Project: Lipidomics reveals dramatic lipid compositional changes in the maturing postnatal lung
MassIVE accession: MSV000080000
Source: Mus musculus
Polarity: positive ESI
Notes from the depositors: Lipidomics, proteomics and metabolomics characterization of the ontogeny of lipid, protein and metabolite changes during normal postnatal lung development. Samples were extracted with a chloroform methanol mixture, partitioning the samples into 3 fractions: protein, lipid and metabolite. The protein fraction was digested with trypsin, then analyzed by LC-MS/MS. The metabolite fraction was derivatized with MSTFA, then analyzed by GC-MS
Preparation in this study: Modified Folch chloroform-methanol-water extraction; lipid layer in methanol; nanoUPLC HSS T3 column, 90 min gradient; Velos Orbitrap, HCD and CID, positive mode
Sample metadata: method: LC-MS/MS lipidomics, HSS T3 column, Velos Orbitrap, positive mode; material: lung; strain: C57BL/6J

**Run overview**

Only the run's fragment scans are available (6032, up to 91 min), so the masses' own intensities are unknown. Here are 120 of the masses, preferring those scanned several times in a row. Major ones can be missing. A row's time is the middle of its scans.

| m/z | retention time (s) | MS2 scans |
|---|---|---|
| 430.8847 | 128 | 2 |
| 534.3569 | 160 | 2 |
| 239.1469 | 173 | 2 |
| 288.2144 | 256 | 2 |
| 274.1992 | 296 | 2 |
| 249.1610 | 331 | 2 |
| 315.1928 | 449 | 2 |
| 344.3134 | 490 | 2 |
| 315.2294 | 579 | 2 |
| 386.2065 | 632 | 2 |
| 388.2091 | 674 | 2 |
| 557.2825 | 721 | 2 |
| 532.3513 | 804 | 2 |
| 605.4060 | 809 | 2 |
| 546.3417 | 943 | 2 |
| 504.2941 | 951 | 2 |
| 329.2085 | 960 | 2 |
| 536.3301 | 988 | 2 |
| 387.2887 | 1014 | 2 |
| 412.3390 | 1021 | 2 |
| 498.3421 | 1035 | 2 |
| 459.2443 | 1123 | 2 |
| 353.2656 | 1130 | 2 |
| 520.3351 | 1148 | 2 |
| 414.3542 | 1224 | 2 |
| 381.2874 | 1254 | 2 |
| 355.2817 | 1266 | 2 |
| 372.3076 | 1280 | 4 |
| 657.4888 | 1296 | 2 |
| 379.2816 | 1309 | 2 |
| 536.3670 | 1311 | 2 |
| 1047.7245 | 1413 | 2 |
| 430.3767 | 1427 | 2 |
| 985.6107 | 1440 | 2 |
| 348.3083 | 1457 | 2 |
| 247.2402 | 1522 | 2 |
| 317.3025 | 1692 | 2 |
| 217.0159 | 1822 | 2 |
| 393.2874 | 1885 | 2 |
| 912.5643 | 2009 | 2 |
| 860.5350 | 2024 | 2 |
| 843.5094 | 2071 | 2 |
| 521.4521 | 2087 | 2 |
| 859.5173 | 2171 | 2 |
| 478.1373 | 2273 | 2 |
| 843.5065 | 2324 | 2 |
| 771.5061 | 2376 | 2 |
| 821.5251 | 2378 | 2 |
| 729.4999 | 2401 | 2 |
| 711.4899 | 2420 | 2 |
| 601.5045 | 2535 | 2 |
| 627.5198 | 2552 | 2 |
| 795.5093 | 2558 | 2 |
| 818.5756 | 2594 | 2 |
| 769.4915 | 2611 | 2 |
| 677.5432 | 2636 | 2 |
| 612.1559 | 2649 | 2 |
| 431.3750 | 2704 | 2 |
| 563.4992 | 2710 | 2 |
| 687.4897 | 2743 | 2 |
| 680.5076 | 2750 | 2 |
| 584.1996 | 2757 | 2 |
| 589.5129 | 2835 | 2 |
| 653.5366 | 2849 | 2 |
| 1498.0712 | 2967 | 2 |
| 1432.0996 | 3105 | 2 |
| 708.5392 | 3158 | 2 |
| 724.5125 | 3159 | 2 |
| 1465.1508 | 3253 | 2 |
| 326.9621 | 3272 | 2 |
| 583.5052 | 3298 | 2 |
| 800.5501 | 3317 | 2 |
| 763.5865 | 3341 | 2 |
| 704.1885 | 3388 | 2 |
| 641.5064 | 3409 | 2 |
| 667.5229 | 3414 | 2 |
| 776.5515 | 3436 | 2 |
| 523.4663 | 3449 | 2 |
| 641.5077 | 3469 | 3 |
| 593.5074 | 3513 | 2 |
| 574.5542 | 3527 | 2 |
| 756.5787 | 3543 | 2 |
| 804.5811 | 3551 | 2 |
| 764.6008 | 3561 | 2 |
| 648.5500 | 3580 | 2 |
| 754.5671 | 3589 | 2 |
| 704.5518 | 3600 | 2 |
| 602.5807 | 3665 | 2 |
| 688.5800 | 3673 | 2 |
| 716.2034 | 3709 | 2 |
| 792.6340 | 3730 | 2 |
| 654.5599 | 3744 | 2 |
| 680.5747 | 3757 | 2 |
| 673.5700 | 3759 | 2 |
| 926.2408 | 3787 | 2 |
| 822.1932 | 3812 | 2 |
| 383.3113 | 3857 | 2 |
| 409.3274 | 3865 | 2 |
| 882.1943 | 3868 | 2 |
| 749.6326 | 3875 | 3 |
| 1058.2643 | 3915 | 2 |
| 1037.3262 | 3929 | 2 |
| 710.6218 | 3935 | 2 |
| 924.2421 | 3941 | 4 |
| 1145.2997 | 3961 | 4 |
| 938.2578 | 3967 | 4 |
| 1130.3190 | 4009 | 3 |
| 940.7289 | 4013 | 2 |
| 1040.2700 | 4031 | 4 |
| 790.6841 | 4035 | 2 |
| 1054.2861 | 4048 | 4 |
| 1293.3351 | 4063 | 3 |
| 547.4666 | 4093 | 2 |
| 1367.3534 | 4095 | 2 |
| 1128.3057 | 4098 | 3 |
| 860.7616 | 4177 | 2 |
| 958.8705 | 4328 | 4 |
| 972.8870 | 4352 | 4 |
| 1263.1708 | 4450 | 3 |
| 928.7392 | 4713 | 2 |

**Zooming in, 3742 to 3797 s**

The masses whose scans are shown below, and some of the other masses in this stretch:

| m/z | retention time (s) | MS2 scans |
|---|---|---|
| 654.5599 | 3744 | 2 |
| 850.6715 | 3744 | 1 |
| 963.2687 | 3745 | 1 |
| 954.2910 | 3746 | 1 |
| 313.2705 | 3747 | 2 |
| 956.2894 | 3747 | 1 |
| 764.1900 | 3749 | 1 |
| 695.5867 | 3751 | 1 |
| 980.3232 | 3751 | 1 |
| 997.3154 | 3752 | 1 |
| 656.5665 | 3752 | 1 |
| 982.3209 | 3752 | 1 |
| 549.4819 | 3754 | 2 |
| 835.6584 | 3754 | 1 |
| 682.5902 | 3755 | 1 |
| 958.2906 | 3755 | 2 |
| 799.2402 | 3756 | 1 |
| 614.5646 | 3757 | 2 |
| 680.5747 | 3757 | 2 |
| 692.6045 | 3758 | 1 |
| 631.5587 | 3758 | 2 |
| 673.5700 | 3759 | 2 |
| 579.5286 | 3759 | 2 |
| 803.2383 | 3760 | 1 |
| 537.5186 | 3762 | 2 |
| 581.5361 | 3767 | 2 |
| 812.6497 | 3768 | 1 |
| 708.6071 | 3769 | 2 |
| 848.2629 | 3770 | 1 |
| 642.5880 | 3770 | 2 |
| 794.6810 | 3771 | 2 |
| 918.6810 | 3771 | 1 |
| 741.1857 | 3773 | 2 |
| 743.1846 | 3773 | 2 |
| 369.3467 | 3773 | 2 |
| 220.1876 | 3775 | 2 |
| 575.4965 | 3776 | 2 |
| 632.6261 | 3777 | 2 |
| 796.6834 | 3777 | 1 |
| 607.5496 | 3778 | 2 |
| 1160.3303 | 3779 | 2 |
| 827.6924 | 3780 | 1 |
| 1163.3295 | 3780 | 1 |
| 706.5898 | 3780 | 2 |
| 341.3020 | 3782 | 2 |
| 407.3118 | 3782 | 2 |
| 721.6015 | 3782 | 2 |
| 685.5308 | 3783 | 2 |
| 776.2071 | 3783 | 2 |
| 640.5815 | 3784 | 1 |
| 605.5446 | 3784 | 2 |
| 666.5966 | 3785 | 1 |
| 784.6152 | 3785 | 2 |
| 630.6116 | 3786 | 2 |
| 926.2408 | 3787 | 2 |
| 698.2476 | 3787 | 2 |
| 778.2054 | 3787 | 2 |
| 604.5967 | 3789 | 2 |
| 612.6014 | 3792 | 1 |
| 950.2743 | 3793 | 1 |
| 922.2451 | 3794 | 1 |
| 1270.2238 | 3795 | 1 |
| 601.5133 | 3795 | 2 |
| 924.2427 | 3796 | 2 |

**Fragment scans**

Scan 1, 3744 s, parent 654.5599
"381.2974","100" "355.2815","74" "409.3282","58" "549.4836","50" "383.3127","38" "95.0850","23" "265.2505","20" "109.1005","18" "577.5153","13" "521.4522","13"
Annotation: triacylglycerol; TG 36:1; C39H72O6; [M+NH4]+.
Peaks: 95.0850 C7H11+ | 109.1005 C8H13+ | 265.2505 C18H33O+ | 355.2815 C21H39O4+ | 381.2974 C23H41O4+ | 383.3127 C23H43O4+ | 409.3282 C25H45O4+ | 521.4522 C33H61O4+ loss of C6H15NO2 | 549.4836 C35H65O4+ loss of C4H11NO2 | 577.5153 C37H69O4+ loss of C2H7NO2

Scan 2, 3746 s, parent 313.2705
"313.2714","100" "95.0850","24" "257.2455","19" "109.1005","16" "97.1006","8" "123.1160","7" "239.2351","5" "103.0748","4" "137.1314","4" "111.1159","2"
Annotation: The ion is C19H37O3+.
Peaks: 95.0850 C7H11+ | 97.1006 C7H13+ | 103.0748 C5H11O2+ | 109.1005 C8H13+ | 111.1159 C8H15+ | 123.1160 C9H15+ loss of C10H22O3 | 137.1314 C10H17+ loss of C9H20O3 | 239.2351 C16H31O+ loss of C3H6O2 | 257.2455 C16H33O2+ loss of C3H4O | 313.2714 precursor

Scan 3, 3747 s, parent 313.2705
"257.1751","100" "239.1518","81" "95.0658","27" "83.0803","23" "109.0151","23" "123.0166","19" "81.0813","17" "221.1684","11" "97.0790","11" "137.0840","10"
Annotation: The ion is C19H37O3+. A better scan would help confirm this. Much of the strong signal is not assigned to this ion.

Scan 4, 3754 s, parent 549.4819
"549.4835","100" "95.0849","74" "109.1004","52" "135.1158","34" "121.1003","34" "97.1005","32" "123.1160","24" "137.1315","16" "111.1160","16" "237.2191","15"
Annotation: The ion is C35H65O4+. Class: Glycerolipids.
Peaks: 95.0849 C7H11+ | 97.1005 C7H13+ | 109.1004 C8H13+ | 111.1160 C8H15+ | 121.1003 C9H13+ | 123.1160 C9H15+ | 135.1158 C10H15+ | 137.1315 C10H17+ | 237.2191 C16H29O+ | 549.4835 precursor

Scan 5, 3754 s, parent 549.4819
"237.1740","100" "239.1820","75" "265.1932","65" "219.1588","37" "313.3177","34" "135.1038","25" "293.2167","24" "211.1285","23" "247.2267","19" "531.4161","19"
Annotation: The ion is C35H65O4+. A better scan would help confirm this.

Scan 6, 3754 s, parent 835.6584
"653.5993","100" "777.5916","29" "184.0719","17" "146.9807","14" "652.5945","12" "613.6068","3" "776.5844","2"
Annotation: Lipid SM 42:2;O2 (C47H93N2O6P, [M+Na]+); chains and positions are not fixed.
Peaks: 146.9807 C2H5NaO4P+ | 652.5945 C42H79NNaO2+ loss of C5H14NO4P

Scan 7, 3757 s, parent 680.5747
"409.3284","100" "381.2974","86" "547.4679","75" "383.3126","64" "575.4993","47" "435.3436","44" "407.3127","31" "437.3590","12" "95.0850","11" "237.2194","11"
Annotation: Level 3: TG 38:2 | C41H74O6 | [M+NH4]+.
Peaks: 95.0850 C7H11+ | 237.2194 C16H29O+ | 381.2974 C23H41O4+ | 383.3126 C23H43O4+ | 407.3127 C25H43O4+ | 409.3284 C25H45O4+ | 435.3436 C27H47O4+ | 437.3590 C27H49O4+ | 547.4679 C35H63O4+ loss of C6H15NO2 | 575.4993 C37H67O4+ loss of C4H11NO2

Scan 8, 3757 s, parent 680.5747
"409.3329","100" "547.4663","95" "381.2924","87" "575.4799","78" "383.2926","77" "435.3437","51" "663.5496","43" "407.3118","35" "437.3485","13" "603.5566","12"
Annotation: Tentative composition C41H78NO6+. Much of the strong signal is not assigned to this ion.

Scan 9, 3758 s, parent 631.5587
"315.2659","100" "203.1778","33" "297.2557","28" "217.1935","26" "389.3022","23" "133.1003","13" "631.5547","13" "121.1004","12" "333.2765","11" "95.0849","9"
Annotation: The ion is C41H75O4+. Class: Glycerolipids.
Peaks: 95.0849 C7H11+ | 121.1004 C9H13+ | 133.1003 C10H13+ | 203.1778 C15H23+ | 217.1935 C16H25+ | 297.2557 C22H33+ | 315.2659 C22H35O+ | 333.2765 C22H37O2+ | 389.3022 C25H41O3+ | 631.5547 precursor

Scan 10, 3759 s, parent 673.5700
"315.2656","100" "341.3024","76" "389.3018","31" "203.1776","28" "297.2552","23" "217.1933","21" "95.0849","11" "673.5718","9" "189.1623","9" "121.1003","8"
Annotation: Ion C43H77O5+, likely [M+H]+ of C43H76O5; structure open. Class: Glycerolipids.
Peaks: 95.0849 C7H11+ | 121.1003 C9H13+ | 189.1623 C14H21+ | 203.1776 C15H23+ | 217.1933 C16H25+ | 297.2552 C22H33+ | 315.2656 C22H35O+ | 341.3024 C21H41O3+ | 389.3018 C25H41O3+ | 673.5718 precursor

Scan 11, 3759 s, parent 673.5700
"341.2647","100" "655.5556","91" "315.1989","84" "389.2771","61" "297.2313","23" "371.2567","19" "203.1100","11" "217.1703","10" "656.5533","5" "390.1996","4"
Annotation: Tentative composition C43H77O5+. Much of the strong signal is not assigned to this ion.

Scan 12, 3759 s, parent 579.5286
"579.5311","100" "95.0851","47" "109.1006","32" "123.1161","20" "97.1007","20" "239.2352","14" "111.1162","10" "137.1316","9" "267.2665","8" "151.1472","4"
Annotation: The ion is C37H71O4+. Class: Glycerolipids.
Peaks: 95.0851 C7H11+ | 97.1007 C7H13+ | 109.1006 C8H13+ | 111.1162 C8H15+ | 123.1161 C9H15+ | 137.1316 C10H17+ | 151.1472 C11H19+ | 239.2352 C16H31O+ | 267.2665 C18H35O+ | 579.5311 precursor

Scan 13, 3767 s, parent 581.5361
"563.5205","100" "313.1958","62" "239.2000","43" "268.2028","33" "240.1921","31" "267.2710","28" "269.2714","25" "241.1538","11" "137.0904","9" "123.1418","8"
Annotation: Tentative composition C37H71O4+. What was isolated is the M+2 isotope of that ion.

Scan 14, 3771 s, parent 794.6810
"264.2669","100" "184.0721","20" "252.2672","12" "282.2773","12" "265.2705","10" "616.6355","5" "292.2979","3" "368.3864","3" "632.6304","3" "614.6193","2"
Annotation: Ion C48H92NO7+, likely [M+H-H2O]+ of C48H93NO8; structure open. Class: Sphingolipids.
Peaks: 252.2672 C17H34N+ | 264.2669 C18H34N+ | 282.2773 C18H36NO+ | 616.6355 C42H82NO+ loss of C6H10O6

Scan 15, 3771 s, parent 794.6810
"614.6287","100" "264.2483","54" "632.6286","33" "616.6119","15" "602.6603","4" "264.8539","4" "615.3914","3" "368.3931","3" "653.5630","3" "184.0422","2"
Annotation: The ion is C48H92NO7+. A better scan would help confirm this.

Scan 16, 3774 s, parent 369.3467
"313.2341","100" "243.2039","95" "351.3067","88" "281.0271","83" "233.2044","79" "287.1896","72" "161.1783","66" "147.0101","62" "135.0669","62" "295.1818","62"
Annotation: Tentative composition C27H45+. Possibly formed in the source. Much of the strong signal is not assigned to this ion.

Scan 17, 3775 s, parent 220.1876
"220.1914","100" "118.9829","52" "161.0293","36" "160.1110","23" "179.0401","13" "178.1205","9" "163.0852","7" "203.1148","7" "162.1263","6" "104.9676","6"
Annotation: No confident match or formula.

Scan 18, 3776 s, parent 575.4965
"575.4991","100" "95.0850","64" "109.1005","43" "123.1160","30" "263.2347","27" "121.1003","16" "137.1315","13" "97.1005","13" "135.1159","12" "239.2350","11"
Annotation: Ion C37H67O4+, likely [M+H-H2O]+ of C37H68O5; structure open. Class: Glycerolipids.
Peaks: 95.0850 C7H11+ | 97.1005 C7H13+ | 109.1005 C8H13+ | 121.1003 C9H13+ | 123.1160 C9H15+ | 135.1159 C10H15+ | 137.1315 C10H17+ | 239.2350 C16H31O+ | 263.2347 C18H31O+ | 575.4991 precursor

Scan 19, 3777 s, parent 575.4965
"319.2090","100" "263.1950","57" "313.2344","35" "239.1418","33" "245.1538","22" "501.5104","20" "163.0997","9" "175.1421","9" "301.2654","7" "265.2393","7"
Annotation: The ion is C37H67O4+. A better scan would help confirm this.

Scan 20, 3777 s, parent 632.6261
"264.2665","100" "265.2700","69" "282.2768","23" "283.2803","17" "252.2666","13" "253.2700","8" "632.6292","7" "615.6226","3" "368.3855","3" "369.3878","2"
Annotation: Lipid: Cer 18:1;O2/24:0 (C42H83NO3, [M+H-H2O]+).
Peaks: 252.2666 C17H34N+ | 264.2665 C18H34N+ | 282.2768 C18H36NO+ | 632.6292 precursor

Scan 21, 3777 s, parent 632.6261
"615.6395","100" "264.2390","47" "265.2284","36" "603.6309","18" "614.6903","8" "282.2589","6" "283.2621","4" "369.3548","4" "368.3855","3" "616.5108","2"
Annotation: The ion is C42H82NO2+. A better scan would help confirm this. Much of the strong signal is not assigned to this ion.

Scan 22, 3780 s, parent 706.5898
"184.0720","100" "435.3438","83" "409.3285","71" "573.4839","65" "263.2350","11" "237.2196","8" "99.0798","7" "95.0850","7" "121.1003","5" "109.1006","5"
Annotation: triacylglycerol; TG 40:3; C43H76O6; [M+NH4]+. Only the total of carbons and double bonds is known.
Peaks: 95.0850 C7H11+ | 99.0798 C6H11O+ | 109.1006 C8H13+ | 121.1003 C9H13+ | 237.2196 C16H29O+ | 263.2350 C18H31O+ | 409.3285 C25H45O4+ | 435.3438 C27H47O4+ | 573.4839 C37H65O4+ loss of C6H15NO2

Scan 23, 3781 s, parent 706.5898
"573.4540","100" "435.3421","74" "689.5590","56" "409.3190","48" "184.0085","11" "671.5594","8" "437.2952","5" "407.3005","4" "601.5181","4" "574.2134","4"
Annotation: The ion is C43H80NO6+. A better scan would help confirm this. Much of the strong signal is not assigned to this ion.

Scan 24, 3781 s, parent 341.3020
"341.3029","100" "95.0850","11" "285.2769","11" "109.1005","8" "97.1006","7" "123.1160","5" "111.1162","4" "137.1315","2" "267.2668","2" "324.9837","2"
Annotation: The ion is C21H41O3+. Class: Glycerolipids.
Peaks: 95.0850 C7H11+ | 97.1006 C7H13+ | 109.1005 C8H13+ | 111.1162 C8H15+ | 123.1160 C9H15+ | 137.1315 C10H17+ | 267.2668 C18H35O+ loss of C3H6O2 | 285.2769 C18H37O2+ loss of C3H4O | 341.3029 precursor

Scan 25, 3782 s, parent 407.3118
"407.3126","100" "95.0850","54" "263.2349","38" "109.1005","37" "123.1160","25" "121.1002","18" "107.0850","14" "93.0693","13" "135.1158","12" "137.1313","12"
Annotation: The ion is C25H43O4+.
Peaks: 93.0693 C7H9+ | 95.0850 C7H11+ | 107.0850 C8H11+ | 109.1005 C8H13+ | 121.1002 C9H13+ | 123.1160 C9H15+ | 135.1158 C10H15+ | 137.1313 C10H17+ | 263.2349 C18H31O+ loss of C7H12O3 | 407.3126 precursor

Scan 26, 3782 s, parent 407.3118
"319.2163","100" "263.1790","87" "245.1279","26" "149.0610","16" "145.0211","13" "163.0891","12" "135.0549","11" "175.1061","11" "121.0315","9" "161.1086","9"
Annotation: The ion is C25H43O4+. A better scan would help confirm this. Much of the strong signal is not assigned to this ion.

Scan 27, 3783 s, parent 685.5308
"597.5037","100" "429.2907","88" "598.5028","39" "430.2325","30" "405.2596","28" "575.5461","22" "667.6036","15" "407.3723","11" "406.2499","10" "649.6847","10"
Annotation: The ion is C41H74NaO6+. A better scan would help confirm this.

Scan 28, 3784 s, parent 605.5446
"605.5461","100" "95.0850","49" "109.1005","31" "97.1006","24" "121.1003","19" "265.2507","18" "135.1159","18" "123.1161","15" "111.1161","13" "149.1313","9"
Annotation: Ion C39H73O4+, likely [M+H-H2O]+ of C39H74O5; structure open. Class: Glycerolipids.
Peaks: 95.0850 C7H11+ | 97.1006 C7H13+ | 109.1005 C8H13+ | 111.1161 C8H15+ | 121.1003 C9H13+ | 123.1161 C9H15+ | 135.1159 C10H15+ | 149.1313 C11H17+ | 265.2507 C18H33O+ | 605.5461 precursor

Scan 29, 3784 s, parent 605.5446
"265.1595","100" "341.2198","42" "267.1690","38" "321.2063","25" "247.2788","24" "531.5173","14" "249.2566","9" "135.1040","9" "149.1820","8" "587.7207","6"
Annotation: The ion is C39H73O4+. A better scan would help confirm this.

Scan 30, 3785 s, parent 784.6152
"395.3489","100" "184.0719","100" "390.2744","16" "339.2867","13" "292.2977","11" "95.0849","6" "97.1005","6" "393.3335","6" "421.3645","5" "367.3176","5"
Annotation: Ion C45H87NO7P+, likely [M+H]+ of C45H86NO7P; structure open. Class: Glycerophospholipids.
Peaks: 95.0849 C7H11+ | 97.1005 C7H13+ | 184.0719 C5H15NO4P+ | 292.2977 C20H38N+ | 339.2867 C21H39O3+ | 367.3176 C23H43O3+ | 390.2744 C20H41NO4P+ | 393.3335 C25H45O3+ | 395.3489 C25H47O3+ | 421.3645 C27H49O3+

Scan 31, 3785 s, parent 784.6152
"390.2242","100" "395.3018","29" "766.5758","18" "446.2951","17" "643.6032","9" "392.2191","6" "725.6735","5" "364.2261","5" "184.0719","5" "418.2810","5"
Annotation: The ion is C45H87NO7P+. A better scan would help confirm this.

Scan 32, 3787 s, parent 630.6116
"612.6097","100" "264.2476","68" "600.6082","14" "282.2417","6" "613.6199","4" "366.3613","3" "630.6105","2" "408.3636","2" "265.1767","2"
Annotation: The ion is C42H80NO2+. A better scan would help confirm this.

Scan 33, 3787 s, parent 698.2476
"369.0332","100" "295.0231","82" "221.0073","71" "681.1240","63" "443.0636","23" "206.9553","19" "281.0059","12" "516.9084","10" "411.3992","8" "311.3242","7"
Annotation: Reads as siloxane background ion. A better scan would help confirm this.

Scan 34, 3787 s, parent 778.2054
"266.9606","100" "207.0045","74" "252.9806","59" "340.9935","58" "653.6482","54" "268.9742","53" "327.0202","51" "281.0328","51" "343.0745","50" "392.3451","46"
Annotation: Reads as siloxane background ion. A better scan would help confirm this.

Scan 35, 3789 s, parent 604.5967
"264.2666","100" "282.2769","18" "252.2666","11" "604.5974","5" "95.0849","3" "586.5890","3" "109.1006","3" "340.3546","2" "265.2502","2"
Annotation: The fragments point to ceramide: Cer 18:1;O2/22:0, C40H79NO3, [M+H-H2O]+.
Peaks: 252.2666 C17H34N+ | 264.2666 C18H34N+ | 282.2769 C18H36NO+ | 604.5974 precursor

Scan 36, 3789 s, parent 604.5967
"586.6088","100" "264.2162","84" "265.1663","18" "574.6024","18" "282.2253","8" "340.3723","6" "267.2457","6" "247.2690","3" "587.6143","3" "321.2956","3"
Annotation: The ion is C40H78NO2+. A better scan would help confirm this. Much of the strong signal is not assigned to this ion.

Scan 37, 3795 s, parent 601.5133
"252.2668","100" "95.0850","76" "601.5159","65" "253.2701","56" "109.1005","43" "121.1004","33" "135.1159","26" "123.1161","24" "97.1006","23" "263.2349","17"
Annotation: Tentative composition C39H69O4+. A better scan would help confirm this.
Peaks: 95.0850 C7H11+ | 97.1006 C7H13+ | 109.1005 C8H13+ | 121.1004 C9H13+ | 123.1161 C9H15+ | 135.1159 C10H15+ | 263.2349 C18H31O+ | 601.5159 precursor

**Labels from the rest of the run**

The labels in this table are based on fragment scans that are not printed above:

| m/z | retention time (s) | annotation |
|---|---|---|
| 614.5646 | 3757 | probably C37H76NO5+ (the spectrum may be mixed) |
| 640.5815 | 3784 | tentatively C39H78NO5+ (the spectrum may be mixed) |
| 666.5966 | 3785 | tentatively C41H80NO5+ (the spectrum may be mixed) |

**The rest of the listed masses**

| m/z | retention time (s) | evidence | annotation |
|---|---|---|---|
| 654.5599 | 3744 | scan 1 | TG 36:1, C39H72O6 [M+NH4]+ |
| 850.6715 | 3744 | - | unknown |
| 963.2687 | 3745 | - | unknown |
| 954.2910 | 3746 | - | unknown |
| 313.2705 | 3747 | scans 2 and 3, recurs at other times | C19H37O3+ (perhaps background, or a peak's tail) |
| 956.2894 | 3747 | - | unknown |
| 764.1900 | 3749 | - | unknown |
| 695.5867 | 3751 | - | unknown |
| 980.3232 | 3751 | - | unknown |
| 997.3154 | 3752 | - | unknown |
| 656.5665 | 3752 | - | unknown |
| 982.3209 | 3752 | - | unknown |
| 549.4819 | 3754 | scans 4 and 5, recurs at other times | C35H65O4+ (perhaps background, or a peak's tail) |
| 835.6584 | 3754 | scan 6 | SM 42:2;O2, C47H93N2O6P [M+Na]+ |
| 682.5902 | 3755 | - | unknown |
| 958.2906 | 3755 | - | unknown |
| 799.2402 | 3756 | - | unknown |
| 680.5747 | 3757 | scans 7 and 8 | TG 38:2, C41H74O6 [M+NH4]+ |
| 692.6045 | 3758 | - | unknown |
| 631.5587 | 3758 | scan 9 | C41H75O4+ |
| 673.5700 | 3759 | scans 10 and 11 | probably C43H76O5 [M+H]+ |
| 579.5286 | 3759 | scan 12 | C37H71O4+ |
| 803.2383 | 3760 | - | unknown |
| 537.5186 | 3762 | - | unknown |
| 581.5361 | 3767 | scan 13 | perhaps an isotope peak of C37H71O4+ |
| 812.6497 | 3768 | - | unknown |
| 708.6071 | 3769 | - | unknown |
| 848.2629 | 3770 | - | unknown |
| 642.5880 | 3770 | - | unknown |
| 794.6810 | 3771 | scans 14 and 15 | probably C48H93NO8 [M+H-H2O]+ |
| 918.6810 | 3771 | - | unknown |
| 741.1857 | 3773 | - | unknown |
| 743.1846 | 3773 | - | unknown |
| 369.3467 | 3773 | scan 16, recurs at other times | tentatively C27H45+ (the spectrum may be mixed) (perhaps background, or a peak's tail) |
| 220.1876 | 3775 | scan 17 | unknown |
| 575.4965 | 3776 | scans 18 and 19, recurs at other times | probably C37H68O5 [M+H-H2O]+ (perhaps background, or a peak's tail) |
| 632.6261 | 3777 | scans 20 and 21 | Cer 18:1;O2/24:0, C42H83NO3 [M+H-H2O]+ |
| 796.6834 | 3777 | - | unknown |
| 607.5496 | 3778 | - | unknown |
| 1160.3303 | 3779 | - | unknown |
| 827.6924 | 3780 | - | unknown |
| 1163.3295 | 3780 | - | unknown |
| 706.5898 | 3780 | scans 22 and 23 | TG 40:3, C43H76O6 [M+NH4]+ |
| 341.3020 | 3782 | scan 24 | C21H41O3+ |
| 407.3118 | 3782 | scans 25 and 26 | C25H43O4+ |
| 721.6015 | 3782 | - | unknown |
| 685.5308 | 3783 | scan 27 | probably C41H74NaO6+ |
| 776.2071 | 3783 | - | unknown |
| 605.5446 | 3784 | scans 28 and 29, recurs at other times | probably C39H74O5 [M+H-H2O]+ (perhaps background, or a peak's tail) |
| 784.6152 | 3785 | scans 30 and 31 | probably C45H86NO7P [M+H]+ |
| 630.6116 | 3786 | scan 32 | probably C42H80NO2+ |
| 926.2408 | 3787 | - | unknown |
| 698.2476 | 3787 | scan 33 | probably a siloxane background ion |
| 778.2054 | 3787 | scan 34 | probably a siloxane background ion |
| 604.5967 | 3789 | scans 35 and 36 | Cer 18:1;O2/22:0, C40H79NO3 [M+H-H2O]+ |
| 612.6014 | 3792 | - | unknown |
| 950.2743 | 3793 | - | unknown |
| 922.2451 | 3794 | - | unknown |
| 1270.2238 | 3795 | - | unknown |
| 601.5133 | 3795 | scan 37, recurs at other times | tentatively C39H69O4+ (perhaps background, or a peak's tail) |
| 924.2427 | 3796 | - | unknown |